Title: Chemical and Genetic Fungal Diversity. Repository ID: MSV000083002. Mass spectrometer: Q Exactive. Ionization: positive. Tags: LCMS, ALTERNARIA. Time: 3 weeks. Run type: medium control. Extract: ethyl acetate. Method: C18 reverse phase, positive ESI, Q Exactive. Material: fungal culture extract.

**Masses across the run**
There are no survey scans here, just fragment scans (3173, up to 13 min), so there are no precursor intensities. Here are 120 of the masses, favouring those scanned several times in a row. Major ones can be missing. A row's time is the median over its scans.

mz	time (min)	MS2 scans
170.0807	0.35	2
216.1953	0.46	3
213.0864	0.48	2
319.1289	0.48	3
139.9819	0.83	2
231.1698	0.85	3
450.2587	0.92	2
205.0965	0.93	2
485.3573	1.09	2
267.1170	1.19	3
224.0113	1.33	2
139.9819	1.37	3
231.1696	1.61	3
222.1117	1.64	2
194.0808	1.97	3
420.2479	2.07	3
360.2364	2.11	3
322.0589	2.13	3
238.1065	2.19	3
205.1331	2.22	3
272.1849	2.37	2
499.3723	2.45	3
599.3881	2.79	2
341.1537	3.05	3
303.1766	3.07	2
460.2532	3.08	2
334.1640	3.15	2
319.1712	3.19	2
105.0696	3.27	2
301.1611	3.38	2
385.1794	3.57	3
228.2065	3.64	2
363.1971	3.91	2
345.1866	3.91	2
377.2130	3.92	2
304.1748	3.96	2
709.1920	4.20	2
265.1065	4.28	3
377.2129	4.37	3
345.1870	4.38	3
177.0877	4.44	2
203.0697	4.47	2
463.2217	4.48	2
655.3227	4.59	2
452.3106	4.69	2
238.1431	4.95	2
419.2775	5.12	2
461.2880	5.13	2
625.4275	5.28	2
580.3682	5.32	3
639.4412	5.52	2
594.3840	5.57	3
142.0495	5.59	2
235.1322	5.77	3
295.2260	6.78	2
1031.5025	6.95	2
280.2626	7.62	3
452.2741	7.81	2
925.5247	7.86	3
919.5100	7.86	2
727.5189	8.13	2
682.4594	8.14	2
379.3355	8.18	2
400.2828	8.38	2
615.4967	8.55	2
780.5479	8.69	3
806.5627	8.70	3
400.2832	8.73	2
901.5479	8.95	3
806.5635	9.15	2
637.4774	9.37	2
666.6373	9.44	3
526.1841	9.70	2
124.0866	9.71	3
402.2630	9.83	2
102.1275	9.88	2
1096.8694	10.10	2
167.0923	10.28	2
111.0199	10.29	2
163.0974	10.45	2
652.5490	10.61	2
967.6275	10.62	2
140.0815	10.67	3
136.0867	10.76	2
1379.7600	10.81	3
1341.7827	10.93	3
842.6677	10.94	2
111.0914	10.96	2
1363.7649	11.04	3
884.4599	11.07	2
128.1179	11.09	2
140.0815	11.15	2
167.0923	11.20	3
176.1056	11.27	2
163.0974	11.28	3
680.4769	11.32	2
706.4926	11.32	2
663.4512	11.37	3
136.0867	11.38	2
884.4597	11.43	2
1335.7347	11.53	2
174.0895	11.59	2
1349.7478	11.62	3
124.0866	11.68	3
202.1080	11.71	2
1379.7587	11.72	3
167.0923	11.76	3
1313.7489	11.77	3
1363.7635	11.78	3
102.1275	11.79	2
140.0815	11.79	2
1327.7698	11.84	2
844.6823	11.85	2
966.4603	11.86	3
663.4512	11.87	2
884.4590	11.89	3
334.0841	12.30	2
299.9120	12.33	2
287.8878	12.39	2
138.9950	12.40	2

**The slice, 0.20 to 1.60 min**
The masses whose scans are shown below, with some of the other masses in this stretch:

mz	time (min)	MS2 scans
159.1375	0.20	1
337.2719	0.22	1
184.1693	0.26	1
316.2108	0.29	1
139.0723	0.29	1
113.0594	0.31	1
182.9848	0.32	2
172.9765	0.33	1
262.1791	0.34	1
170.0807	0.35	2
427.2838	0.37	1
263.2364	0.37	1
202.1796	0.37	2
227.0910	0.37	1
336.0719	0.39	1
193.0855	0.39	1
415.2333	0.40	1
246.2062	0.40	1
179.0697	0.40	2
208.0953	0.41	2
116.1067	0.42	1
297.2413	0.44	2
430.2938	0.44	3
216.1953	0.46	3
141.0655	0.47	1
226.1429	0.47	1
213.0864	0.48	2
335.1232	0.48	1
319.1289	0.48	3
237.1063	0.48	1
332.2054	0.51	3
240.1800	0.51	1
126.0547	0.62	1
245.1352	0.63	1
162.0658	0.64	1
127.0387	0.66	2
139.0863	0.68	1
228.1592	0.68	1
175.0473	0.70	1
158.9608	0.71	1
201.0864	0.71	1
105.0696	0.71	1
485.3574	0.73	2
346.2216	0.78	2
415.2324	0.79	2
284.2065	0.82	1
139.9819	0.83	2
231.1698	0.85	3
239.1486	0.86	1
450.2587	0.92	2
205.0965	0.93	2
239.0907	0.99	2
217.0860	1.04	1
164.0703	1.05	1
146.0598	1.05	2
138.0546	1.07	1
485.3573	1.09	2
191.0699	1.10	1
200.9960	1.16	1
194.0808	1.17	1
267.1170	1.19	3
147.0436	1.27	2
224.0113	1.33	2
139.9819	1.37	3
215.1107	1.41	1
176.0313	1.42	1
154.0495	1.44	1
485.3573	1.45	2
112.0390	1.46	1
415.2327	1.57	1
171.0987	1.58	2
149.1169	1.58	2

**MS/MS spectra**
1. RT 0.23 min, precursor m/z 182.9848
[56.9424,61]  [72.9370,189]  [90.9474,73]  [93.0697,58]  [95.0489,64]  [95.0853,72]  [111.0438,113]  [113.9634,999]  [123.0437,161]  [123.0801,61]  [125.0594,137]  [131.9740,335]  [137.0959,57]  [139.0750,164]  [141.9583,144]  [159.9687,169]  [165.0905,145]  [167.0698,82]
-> Probably not a sample metabolite as such: iron adduct ion, FeC5H7N2O2+. A better scan would help confirm this. (p = 0.92)

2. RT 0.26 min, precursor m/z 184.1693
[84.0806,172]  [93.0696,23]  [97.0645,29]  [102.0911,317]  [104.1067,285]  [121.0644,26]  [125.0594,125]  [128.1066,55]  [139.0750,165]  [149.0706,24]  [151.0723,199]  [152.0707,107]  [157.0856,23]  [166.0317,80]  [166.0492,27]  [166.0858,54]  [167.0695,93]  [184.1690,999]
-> Fragment formulas: 128.1066 C7H14NO+, 104.1067 C5H14NO+, 102.0911 C5H12NO+, 84.0806 C5H10N+. Ion formula probably C11H22NO+. (p = 0.69)

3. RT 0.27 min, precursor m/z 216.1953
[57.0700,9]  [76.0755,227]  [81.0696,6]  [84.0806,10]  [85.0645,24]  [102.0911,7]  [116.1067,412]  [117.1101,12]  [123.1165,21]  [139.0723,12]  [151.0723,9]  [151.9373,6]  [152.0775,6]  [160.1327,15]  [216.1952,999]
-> Fragment formulas: 116.1067 C6H14NO+, 76.0755 C3H10NO+. Level 3: related to the [M+H]+ ion of 4-Hydroxy-1-(2-hydroxyethyl)-2,2,6,6-tetramethylpiperidine, CC1(C)CC(O)CC(C)(C)N1CCO, with +CH2 (+14.0157 Da). That gives C12H25NO2 ([M+H]+). The scaffold is a hypothesis.

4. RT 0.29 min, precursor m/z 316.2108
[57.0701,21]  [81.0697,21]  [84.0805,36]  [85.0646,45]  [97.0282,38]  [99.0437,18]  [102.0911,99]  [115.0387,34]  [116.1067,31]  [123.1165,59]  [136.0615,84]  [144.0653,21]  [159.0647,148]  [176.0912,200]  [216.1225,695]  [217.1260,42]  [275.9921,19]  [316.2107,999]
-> Fragments: 216.1225 C10H18NO4+, 176.0912 C7H14NO4+, 159.0647 C7H11O4+, 123.1165 C9H15+, 102.0911 C5H12NO+, 85.0646 C5H9O+. [M+H]+ of C16H29NO5; best candidate, uncertain: COC(=O)CCC(=O)OCCN1C(C)(C)CC(O)CC1(C)C. (p = 0.64).
Ranked candidates for C16H29NO5 [M+H]+: 0.64 COC(=O)CCC(=O)OCCN1C(C)(C)CC(O)CC1(C)C; 0.06 C=C(CC(=O)OC)OOCCN1C(C)(C)CC(O)CC1(C)C; 0.03 COC(=O)CCC(=O)OCCN1C(C)(C)CCC(O)C1(C)C; 0.27 none of these

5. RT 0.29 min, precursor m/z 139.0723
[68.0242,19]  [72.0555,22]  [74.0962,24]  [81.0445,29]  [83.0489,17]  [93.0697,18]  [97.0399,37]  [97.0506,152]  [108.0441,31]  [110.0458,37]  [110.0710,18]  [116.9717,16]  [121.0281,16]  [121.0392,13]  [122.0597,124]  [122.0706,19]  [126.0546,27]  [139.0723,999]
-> Ion formula probably C4H7N6+.

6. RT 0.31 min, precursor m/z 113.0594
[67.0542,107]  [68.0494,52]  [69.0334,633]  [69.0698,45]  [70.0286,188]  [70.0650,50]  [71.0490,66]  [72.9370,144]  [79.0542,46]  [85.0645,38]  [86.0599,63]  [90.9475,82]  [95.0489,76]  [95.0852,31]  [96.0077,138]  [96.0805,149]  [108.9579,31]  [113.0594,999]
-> Assigned ions: 95.0489 C6H7O+, 69.0334 C4H5O+, 67.0542 C5H7+. Composition C6H9O2+; not identified further. (p = 1.00).
Ranked candidates for C6H10O3 [M+H-H2O]+: 0.14 (Hydroxyethyl)methacrylate, C=C(C)C(=O)OCCO; 0.86 none of these

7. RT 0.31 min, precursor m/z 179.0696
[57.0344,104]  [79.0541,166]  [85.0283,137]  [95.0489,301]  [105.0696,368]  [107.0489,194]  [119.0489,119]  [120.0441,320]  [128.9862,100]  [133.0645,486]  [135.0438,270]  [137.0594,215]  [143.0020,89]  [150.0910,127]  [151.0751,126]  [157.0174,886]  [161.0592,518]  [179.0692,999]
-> Assigned product ions: 161.0592 C10H9O2+, 133.0645 C9H9O+, 105.0696 C8H9+, 95.0489 C6H7O+. Likely formula C10H10O3 ([M+H]+, ion C10H11O3+). (p = 0.87)

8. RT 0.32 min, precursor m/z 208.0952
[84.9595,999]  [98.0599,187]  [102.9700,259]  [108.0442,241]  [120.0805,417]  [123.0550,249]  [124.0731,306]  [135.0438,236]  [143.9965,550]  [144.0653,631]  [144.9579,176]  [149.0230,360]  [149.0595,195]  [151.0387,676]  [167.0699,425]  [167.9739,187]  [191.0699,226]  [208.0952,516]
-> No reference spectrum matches. No formula scored well. Mass differences fit NH3 to 191.0699, C3H9N to 149.0230. Fragments with one fitting formula: 144.0653 C6H10NO3+, 120.0805 C8H10N+, 108.0442 C6H6NO+, 98.0599 C5H8NO+.

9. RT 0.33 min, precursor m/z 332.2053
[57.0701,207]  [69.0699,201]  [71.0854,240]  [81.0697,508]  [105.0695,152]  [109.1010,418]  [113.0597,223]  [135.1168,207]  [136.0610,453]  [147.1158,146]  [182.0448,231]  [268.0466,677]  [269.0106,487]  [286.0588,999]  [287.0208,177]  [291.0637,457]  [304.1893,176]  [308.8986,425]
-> Ion formula probably C16H30NO6+. A better scan would help confirm this.

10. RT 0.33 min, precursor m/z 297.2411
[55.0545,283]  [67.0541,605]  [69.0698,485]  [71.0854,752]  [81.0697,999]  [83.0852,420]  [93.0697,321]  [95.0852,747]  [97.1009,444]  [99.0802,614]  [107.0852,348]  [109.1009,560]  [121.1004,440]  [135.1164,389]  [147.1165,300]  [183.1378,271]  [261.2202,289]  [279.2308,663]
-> Assigned product ions: 279.2308 C18H31O2+, 95.0852 C7H11+, 81.0697 C6H9+, 71.0854 C5H11+. Composition C18H33O3+; not identified further. (p = 1.00)

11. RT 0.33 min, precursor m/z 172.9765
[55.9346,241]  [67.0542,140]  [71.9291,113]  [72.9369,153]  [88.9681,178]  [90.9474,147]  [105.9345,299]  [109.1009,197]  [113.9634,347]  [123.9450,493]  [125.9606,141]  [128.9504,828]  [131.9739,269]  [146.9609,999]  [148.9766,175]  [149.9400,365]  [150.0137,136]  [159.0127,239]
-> Likely inorganic or metal-containing ion. (p = 0.80)

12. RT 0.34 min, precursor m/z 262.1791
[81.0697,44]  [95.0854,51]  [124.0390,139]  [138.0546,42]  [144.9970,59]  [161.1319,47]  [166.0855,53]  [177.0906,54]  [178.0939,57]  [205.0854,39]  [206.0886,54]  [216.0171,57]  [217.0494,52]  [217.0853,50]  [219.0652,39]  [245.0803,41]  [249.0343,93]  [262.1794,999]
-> Composition C16H24NO2+; not identified further. A better scan would help confirm this. (p = 0.90).
Ranked candidates for C16H23NO2 [M+H]+: 0.27 Betaprodine, CCC(=O)OC1(c2ccccc2)CCN(C)CC1C; 0.73 none of these

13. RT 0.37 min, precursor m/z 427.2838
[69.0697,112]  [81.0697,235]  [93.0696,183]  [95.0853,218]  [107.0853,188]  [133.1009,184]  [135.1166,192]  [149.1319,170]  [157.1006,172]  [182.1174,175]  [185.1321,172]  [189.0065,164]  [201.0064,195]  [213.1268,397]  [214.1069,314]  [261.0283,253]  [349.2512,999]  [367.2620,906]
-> Composition C27H39O4+; not identified further. (p = 0.99)

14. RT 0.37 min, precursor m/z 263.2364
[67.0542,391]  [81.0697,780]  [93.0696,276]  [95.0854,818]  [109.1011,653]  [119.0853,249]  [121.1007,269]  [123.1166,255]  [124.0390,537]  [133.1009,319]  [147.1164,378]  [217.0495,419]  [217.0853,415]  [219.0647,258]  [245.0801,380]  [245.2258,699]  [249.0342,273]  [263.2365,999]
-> Fragment formulas: 245.2258 C18H29+, 109.1011 C8H13+, 95.0854 C7H11+, 81.0697 C6H9+. Composition C18H31O+; not identified further. (p = 1.00)

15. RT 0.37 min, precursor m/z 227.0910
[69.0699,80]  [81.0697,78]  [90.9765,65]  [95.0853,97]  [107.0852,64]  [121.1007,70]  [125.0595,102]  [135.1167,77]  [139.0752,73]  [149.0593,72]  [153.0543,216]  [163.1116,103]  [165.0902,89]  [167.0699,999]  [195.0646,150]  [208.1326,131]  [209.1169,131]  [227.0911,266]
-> Peaks explained: 167.0699 C9H11O3+, 153.0543 C8H9O3+. Likely formula C11H14O5 ([M+H]+, ion C11H15O5+). (p = 0.81)

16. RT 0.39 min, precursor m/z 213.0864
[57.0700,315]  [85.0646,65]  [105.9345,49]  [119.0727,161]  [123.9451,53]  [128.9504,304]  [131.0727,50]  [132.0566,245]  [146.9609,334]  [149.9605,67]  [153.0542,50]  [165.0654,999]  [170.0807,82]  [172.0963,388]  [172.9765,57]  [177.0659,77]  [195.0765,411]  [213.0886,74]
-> [M+H]+ of C9H12N2O4; best candidate, uncertain: NC(CO)C(O)c1ccc([N+](=O)[O-])cc1. (p = 0.64). Likely class: Benzene and substituted derivatives.
Ranked candidates for C9H12N2O4 [M+H]+: 0.64 NC(CO)C(O)c1ccc([N+](=O)[O-])cc1; 0.36 none of these

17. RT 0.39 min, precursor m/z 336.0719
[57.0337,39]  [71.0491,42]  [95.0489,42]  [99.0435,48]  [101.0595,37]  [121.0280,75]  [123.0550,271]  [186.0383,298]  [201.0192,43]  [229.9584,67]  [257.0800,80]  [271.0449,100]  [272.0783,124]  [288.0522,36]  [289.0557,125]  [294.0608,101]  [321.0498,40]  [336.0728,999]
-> Ion formula probably C11H15N5NaO4S+. Another ion of the same compound would help confirm this. (p = 0.59)

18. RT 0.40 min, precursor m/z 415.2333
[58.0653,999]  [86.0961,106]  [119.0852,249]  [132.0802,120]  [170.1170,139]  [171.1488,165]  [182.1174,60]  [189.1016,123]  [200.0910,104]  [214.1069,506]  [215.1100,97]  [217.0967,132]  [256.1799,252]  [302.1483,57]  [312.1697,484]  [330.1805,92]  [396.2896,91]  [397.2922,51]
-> Assigned product ions: 312.1697 C18H22N3O2+, 256.1799 C16H22N3+, 58.0653 C3H8N+. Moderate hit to Tentoxin, CC(C)CC1NC(=O)C(C)N(C)C(=O)CNC(=O)C(=Cc2ccccc2)N(C)C1=O; C22H30N4O4 as [M+H]+. The formula is firmer than the structure. Class: Organic acids and derivatives > Carboxylic acids and derivatives.

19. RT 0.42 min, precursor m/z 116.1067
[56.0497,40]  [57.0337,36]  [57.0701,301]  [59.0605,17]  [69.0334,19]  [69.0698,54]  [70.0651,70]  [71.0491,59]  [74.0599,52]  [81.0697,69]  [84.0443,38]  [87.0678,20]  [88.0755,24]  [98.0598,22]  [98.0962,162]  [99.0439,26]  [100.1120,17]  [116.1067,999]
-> Assigned product ions: 98.0962 C6H12N+, 70.0651 C4H8N+, 57.0701 C4H9+. Composition C6H14NO+; not identified further. Possibly formed in the source. (p = 1.00)

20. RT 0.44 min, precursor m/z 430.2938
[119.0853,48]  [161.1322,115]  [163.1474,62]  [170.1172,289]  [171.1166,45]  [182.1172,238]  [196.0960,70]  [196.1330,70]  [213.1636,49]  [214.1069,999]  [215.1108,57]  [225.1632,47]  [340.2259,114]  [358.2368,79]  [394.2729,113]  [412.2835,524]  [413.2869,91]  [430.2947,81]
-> Assigned ions: 412.2835 C26H38NO3+, 340.2259 C22H30NO2+, 214.1069 C10H16NO4+, 182.1172 C10H16NO2+, 170.1172 C9H16NO2+, 161.1322 C12H17+. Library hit: CCC(C)c1c(O)c(C(=O)C2C3C(C)CC(C)CC3C=CC2C2(C)OC2C)c(O)n1C; C26H39NO4; [M+H]+.

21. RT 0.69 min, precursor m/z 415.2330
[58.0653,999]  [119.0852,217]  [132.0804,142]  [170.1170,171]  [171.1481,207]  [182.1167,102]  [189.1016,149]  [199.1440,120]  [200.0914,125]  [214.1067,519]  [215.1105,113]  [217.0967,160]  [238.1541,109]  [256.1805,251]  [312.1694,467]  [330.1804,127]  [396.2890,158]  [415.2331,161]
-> Fragment formulas: 312.1694 C18H22N3O2+, 214.1067 C10H16NO4+, 58.0653 C3H8N+. Tentatively Tentoxin, CC(C)CC1NC(=O)C(C)N(C)C(=O)CNC(=O)C(=Cc2ccccc2)N(C)C1=O or a related isomer (C22H30N4O4, [M+H]+). (p = 0.69) Likely class: Carboxylic acids and derivatives.

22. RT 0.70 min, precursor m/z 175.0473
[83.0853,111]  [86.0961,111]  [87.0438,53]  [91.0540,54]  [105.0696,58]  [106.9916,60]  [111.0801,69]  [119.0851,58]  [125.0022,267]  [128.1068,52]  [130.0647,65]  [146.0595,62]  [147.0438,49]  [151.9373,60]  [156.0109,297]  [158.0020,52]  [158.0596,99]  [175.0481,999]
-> Composition C7H8N2NaO2+; not identified further. Another ion of the same compound would help confirm this.

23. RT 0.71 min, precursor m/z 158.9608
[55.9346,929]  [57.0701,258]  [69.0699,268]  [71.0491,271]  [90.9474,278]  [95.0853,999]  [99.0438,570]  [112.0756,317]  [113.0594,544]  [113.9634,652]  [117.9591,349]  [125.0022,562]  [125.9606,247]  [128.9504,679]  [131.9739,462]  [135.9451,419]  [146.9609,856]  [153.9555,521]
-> Probably not a sample metabolite as such: iron adduct ion, FeC3H5NO3+. (p = 0.97)

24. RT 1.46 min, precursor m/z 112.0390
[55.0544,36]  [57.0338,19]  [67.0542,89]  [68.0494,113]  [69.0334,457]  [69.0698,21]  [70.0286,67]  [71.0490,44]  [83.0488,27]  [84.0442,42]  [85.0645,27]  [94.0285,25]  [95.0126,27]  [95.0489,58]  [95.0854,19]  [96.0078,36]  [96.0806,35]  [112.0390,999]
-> Assigned product ions: 84.0442 C4H6NO+, 70.0286 C3H4NO+, 69.0334 C4H5O+, 68.0494 C4H6N+. Ion formula probably C5H6NO2+. (p = 0.77)

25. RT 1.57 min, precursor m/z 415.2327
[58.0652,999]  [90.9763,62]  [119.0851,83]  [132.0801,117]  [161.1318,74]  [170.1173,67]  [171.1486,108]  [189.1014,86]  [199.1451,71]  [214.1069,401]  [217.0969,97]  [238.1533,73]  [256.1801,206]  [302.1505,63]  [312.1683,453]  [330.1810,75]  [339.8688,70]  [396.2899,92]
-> Fragments: 214.1069 C10H16NO4+, 58.0652 C3H8N+. Tentatively Tentoxin, CC(C)CC1NC(=O)C(C)N(C)C(=O)CNC(=O)C(=Cc2ccccc2)N(C)C1=O or a related isomer (C22H30N4O4, [M+H]+). (p = 0.69) Likely class: Carboxylic acids and derivatives.

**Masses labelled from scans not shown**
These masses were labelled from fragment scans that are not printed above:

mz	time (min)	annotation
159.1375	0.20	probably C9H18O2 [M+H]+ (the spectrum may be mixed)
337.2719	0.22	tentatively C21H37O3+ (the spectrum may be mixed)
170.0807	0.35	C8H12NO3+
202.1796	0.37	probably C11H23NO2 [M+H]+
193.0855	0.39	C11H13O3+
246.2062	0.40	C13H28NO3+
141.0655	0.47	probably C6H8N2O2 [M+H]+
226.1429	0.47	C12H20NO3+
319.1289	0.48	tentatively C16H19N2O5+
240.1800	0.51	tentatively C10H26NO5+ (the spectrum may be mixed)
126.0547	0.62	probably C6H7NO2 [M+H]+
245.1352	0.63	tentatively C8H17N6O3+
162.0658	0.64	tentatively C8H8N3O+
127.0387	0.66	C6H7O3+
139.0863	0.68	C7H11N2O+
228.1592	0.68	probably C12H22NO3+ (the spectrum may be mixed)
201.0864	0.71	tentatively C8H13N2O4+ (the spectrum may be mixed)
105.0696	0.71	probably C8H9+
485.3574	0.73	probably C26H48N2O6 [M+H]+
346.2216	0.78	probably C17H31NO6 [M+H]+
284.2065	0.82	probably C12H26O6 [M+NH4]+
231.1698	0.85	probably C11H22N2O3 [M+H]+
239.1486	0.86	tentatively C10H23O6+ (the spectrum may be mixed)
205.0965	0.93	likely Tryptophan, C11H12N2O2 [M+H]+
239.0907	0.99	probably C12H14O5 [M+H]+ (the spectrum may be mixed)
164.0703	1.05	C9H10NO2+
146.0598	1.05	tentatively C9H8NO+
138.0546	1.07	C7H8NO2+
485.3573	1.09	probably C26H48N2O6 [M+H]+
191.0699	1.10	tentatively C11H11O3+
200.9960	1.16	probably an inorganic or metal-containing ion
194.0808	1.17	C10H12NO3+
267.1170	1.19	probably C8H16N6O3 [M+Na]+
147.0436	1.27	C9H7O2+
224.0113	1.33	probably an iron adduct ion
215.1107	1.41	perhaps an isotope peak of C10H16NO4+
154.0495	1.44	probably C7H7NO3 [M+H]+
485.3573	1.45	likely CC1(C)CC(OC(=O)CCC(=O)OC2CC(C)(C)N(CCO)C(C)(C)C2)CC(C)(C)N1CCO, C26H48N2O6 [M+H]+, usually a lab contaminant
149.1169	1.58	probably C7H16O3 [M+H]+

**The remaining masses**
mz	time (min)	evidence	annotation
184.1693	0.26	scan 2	tentatively C11H22NO+
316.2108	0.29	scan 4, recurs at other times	tentatively COC(=O)CCC(=O)OCCN1C(C)(C)CC(O)CC1(C)C, C16H29NO5 [M+H]+, usually a lab contaminant (perhaps background, or a peak's tail)
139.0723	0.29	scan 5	tentatively C4H7N6+
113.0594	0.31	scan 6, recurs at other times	C6H9O2+ (perhaps background, or a peak's tail)
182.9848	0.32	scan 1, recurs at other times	probably an iron adduct ion (perhaps background, or a peak's tail)
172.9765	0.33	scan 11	probably an inorganic or metal-containing ion
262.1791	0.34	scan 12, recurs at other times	probably C16H24NO2+ (perhaps background, or a peak's tail)
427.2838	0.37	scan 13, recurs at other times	C27H39O4+ (perhaps background, or a peak's tail)
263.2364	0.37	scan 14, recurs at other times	C18H31O+ (perhaps background, or a peak's tail)
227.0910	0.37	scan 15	probably C11H14O5 [M+H]+
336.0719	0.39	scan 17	tentatively C11H15N5NaO4S+
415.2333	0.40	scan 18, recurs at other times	tentatively Tentoxin or an isomer, C22H30N4O4 [M+H]+ (perhaps background, or a peak's tail)
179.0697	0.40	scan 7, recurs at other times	probably C10H10O3 [M+H]+ (perhaps background, or a peak's tail)
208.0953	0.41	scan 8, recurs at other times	unknown (perhaps background, or a peak's tail)
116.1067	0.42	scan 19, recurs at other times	C6H14NO+ (perhaps background, or a peak's tail)
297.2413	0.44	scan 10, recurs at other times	C18H33O3+ (perhaps background, or a peak's tail)
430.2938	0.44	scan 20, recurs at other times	putatively CCC(C)c1c(O)c(C(=O)C2C3C(C)CC(C)CC3C=CC2C2(C)OC2C)c(O)n1C, C26H39NO4 [M+H]+ (perhaps background, or a peak's tail)
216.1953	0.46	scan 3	probably C12H25NO2 [M+H]+
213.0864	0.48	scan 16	tentatively NC(CO)C(O)c1ccc([N+](=O)[O-])cc1, C9H12N2O4 [M+H]+
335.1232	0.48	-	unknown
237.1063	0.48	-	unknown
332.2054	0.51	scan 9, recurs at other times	tentatively C16H30NO6+ (perhaps background, or a peak's tail)
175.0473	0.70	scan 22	probably C7H8N2NaO2+
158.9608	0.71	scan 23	probably an iron adduct ion
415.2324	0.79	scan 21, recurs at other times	tentatively Tentoxin or an isomer, C22H30N4O4 [M+H]+ (perhaps background, or a peak's tail)
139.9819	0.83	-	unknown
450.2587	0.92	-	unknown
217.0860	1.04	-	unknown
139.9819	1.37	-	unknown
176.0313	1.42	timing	probably [M+Na]+ of the molecule that gives 154.0495 (C7H7NO3)
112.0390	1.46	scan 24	tentatively C5H6NO2+
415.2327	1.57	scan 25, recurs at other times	tentatively Tentoxin or an isomer, C22H30N4O4 [M+H]+ (perhaps background, or a peak's tail)
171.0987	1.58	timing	probably [M+Na]+ of the molecule that gives 149.1169 (C7H16O3)

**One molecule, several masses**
- At 1.44 min, 2 masses probably come from one molecule, C7H7NO3: 154.0495 [M+H]+ and 176.0313 [M+Na]+.
- At 1.58 min, 2 masses probably come from one molecule, C7H16O3: 149.1169 [M+H]+ and 171.0987 [M+Na]+.